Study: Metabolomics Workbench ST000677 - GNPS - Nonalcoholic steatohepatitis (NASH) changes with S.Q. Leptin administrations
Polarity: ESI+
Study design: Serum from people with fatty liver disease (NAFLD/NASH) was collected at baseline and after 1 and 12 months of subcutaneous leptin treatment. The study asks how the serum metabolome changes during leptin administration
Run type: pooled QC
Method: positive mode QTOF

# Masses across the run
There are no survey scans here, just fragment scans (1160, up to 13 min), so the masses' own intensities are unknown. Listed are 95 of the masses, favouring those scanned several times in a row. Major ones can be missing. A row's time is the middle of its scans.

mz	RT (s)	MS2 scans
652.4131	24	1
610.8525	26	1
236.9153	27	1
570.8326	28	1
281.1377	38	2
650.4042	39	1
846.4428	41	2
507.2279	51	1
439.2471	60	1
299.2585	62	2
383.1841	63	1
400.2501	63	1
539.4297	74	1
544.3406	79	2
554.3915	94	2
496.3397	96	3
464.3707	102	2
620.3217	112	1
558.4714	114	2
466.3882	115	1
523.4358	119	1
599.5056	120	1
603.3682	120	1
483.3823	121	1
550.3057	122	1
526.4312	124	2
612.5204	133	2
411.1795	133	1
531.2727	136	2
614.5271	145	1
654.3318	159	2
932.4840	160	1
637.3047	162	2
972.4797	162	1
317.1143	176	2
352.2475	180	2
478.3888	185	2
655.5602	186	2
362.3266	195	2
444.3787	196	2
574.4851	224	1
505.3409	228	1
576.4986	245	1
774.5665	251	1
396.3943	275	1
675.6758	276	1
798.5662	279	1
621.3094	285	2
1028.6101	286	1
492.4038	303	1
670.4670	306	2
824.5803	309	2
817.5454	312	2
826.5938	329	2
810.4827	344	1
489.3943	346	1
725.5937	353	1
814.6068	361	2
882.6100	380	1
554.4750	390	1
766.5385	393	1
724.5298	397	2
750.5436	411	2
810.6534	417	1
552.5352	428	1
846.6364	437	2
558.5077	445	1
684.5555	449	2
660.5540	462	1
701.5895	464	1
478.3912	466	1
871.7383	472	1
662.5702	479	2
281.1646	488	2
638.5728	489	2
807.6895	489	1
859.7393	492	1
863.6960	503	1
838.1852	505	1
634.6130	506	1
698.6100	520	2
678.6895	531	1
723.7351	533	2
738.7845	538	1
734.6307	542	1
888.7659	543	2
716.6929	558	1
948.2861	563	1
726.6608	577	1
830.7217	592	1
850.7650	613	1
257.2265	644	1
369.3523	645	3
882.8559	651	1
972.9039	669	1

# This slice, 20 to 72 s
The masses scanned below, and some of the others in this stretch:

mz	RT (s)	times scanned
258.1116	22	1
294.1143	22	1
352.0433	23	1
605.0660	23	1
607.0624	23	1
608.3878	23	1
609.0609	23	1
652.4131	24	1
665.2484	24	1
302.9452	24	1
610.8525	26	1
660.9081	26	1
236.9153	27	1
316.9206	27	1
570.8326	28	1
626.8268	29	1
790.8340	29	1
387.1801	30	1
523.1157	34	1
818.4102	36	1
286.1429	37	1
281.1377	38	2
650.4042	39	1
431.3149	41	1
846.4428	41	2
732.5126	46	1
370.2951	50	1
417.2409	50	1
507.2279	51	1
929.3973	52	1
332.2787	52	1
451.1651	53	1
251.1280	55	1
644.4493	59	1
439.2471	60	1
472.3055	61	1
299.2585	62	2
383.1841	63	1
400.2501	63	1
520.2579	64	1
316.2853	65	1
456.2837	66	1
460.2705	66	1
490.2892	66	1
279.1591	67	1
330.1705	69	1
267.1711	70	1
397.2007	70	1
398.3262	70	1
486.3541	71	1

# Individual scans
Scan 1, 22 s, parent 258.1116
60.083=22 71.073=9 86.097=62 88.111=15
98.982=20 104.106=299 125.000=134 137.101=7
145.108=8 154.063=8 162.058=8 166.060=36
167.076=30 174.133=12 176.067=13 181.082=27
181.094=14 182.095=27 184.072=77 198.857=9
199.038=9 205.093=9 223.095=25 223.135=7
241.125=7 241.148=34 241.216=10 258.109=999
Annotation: Fragments with one fitting formula: 104.106 C5H14NO+, 86.097 C5H12N+. Commonly read as 104.106 (choline), though other structures fit. No formula scored well. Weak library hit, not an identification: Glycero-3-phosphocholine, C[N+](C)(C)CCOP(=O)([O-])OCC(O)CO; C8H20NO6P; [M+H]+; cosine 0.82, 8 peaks.

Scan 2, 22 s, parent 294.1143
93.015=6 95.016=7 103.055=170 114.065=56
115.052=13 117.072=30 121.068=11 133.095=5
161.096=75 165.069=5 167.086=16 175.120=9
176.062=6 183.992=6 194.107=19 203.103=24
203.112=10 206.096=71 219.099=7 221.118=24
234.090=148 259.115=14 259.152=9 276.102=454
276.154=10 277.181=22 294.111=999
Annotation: [M+H]+ of C18H15NO3; best candidate, uncertain: oxaprozin, O=C(O)CCc1nc(-c2ccccc2)c(-c2ccccc2)o1.
Chance of each structure for C18H15NO3 [M+H]+: oxaprozin, O=C(O)CCc1nc(-c2ccccc2)c(-c2ccccc2)o1 0.51; none of these 0.49
Peak assignments: 103.055 C8H7+; 206.096 C15H12N+ loss of C3H4O3; 234.090 C16H12NO+ loss of C2H4O2; 276.102 C18H14NO2+ loss of H2O; 294.111 C18H16NO3+ precursor

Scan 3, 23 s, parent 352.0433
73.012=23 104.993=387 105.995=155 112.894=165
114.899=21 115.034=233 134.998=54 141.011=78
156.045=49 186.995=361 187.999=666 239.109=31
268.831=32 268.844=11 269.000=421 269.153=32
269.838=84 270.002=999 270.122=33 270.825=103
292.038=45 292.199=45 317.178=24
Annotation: Likely Meloxicam, Cc1cnc(NC(=O)C2=C(O)c3ccccc3S(=O)(=O)N2C)s1 (C14H13N3O4S2, [M+H]+).
Chance of each structure for C14H13N3O4S2 [M+H]+: Meloxicam, Cc1cnc(NC(=O)C2=C(O)c3ccccc3S(=O)(=O)N2C)s1 0.86; none of these 0.14
Peak assignments: 141.011 C5H5N2OS+; 156.045 C10H6NO+; 270.002 C11H10O4S2+•; 292.038 C12H10N3O4S+ loss of C2H4S

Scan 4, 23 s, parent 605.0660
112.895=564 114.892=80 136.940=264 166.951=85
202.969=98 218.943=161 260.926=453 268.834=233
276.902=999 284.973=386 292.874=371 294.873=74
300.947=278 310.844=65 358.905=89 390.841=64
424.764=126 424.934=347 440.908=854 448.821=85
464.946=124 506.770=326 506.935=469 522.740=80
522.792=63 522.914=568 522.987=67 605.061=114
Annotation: Reads as inorganic or metal-containing ion.

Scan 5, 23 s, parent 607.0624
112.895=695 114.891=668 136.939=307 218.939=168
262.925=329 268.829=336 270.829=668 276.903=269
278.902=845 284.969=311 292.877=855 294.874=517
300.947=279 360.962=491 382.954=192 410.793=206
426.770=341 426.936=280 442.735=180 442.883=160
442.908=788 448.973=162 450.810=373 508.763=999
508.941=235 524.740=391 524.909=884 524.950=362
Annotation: Reads as inorganic or metal-containing ion.

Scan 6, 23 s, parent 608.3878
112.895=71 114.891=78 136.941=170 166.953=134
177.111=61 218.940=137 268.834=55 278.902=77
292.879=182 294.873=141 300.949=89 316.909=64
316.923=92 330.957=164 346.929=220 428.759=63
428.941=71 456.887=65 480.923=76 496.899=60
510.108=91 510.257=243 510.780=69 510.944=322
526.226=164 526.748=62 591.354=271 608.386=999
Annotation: Tentative composition C26H58NO14+. This scan alone may not settle the call.

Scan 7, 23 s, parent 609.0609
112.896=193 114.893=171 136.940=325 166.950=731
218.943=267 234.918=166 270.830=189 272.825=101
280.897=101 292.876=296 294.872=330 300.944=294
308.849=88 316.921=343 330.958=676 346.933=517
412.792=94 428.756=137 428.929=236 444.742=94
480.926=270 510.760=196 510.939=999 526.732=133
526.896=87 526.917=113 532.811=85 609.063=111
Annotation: Reads as inorganic or metal-containing ion.

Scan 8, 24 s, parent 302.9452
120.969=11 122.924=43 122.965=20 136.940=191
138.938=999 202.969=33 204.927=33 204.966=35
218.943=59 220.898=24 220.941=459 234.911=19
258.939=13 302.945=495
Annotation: Reads as inorganic or metal-containing ion.

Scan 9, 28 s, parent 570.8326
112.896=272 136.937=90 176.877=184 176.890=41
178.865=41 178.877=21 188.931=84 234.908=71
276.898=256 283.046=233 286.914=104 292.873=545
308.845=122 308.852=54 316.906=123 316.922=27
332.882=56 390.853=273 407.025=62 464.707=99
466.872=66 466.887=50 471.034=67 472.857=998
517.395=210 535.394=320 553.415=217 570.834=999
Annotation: Reads as inorganic or metal-containing ion.

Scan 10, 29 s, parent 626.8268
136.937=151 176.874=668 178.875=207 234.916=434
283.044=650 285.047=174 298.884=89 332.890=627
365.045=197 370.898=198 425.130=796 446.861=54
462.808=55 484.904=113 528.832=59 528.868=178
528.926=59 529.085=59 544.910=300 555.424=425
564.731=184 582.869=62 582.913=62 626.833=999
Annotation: Reads as inorganic or metal-containing ion.

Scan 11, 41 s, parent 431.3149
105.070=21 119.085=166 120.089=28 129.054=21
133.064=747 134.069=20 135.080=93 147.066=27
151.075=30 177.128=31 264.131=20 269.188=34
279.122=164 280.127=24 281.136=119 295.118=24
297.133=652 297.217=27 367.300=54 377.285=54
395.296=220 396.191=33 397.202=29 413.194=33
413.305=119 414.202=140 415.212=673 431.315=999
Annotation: Likely CC(CCCC(C)C1CCC2C3C(O)CC4=CC(=O)CCC4(C)C3CCC12C)C(=O)O (C27H42O4, [M+H]+).

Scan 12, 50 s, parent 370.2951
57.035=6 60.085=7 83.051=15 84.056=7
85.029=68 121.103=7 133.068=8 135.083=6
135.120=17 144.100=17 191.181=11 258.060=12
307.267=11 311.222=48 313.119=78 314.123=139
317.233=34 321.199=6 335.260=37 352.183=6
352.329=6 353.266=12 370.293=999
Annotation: Tentative composition C21H40NO4+.

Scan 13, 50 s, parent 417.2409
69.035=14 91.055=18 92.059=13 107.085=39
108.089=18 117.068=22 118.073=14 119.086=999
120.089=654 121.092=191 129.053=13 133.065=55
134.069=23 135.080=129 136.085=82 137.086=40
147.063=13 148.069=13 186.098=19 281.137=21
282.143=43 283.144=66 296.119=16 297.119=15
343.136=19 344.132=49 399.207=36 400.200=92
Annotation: Fragments with one fitting formula: 135.080 C9H11O+, 119.086 C9H11+. No formula scored well. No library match.

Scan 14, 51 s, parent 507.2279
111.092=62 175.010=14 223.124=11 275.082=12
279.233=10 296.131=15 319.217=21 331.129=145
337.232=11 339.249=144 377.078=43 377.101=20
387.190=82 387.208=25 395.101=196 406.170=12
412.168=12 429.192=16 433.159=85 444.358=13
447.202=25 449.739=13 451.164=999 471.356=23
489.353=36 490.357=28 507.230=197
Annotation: Losses from the precursor: C4H8 to 451.164. Fragments with one fitting formula: 111.092 C6H11N2+. No formula scored well. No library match.

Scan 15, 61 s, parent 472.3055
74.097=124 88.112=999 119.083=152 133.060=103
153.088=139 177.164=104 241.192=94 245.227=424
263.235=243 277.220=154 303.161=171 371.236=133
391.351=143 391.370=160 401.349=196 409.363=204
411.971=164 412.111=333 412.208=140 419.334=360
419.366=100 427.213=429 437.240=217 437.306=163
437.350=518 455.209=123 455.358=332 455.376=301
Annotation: Fragments with one fitting formula: 88.112 C5H14N+, 74.097 C4H12N+. No formula scored well. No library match.

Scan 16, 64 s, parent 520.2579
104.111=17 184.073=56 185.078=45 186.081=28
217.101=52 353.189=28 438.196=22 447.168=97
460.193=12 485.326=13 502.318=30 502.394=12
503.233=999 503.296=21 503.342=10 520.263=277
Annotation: No formula scored well. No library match.

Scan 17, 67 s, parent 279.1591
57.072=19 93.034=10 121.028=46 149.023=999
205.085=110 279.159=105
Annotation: Likely formula C16H22O4 ([M+H]+, ion C16H23O4+). Class: Benzene and substituted derivatives.
Peak assignments: 121.028 C7H5O2+; 149.023 C8H5O3+; 205.085 C12H13O3+ loss of C4H10O; 279.159 C16H23O4+ precursor

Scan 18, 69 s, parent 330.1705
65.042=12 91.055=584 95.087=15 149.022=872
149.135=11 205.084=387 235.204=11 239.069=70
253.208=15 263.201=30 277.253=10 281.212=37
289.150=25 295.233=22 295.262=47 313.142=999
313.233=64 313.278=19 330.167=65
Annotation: Tentative composition C19H24NO4+. This ion alone may not settle the call.
Peak assignments: 91.055 C7H7+; 149.022 C8H5O3+; 313.142 C19H21O4+ loss of NH3; 330.167 C19H24NO4+ precursor

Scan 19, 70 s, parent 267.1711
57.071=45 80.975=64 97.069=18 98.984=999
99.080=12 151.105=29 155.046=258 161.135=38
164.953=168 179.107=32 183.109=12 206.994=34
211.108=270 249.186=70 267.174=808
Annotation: Losses from the precursor: C4H8 to 211.108. Tentative formulas, best first: C12H28O4P+ 0.19. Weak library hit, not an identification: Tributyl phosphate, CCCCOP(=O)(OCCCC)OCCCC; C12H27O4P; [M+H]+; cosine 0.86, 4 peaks.

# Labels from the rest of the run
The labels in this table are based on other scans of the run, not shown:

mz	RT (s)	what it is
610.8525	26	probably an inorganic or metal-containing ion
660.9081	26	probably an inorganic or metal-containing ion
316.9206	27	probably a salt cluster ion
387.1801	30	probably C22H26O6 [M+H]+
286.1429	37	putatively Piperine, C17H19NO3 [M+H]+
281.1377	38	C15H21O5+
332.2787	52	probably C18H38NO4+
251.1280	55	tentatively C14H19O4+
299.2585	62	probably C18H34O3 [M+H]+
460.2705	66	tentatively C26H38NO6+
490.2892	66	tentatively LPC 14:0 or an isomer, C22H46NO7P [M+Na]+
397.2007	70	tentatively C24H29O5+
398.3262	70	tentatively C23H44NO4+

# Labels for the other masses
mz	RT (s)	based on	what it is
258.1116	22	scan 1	unassigned
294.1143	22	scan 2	tentatively oxaprozin, C18H15NO3 [M+H]+
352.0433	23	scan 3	likely Meloxicam, C14H13N3O4S2 [M+H]+
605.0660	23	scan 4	probably an inorganic or metal-containing ion
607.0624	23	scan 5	probably an inorganic or metal-containing ion
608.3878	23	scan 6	tentatively C26H58NO14+
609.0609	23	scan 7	probably an inorganic or metal-containing ion
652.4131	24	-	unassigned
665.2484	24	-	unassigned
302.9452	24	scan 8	probably an inorganic or metal-containing ion
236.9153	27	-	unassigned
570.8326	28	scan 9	probably an inorganic or metal-containing ion
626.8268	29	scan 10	probably an inorganic or metal-containing ion
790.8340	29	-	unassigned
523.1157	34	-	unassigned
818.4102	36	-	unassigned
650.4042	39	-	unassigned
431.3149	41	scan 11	likely CC(CCCC(C)C1CCC2C3C(O)CC4=CC(=O)CCC4(C)C3CCC12C)C(=O)O, C27H42O4 [M+H]+
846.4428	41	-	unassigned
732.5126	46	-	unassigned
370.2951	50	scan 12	tentatively C21H40NO4+
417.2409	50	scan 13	unassigned
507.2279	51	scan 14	unassigned
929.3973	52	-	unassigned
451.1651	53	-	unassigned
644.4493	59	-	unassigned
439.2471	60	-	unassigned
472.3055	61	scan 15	unassigned
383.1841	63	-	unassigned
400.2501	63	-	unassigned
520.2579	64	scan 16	unassigned
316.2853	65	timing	probably [M+NH4]+ of the molecule that gives 299.2585 (C18H34O3)
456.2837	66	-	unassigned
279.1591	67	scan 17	probably C16H22O4 [M+H]+
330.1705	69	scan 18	tentatively C19H24NO4+
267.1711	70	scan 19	unassigned
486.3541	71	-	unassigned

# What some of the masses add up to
- At 62 s, 2 masses probably come from one molecule, C18H34O3: 299.2585 [M+H]+ and 316.2853 [M+NH4]+.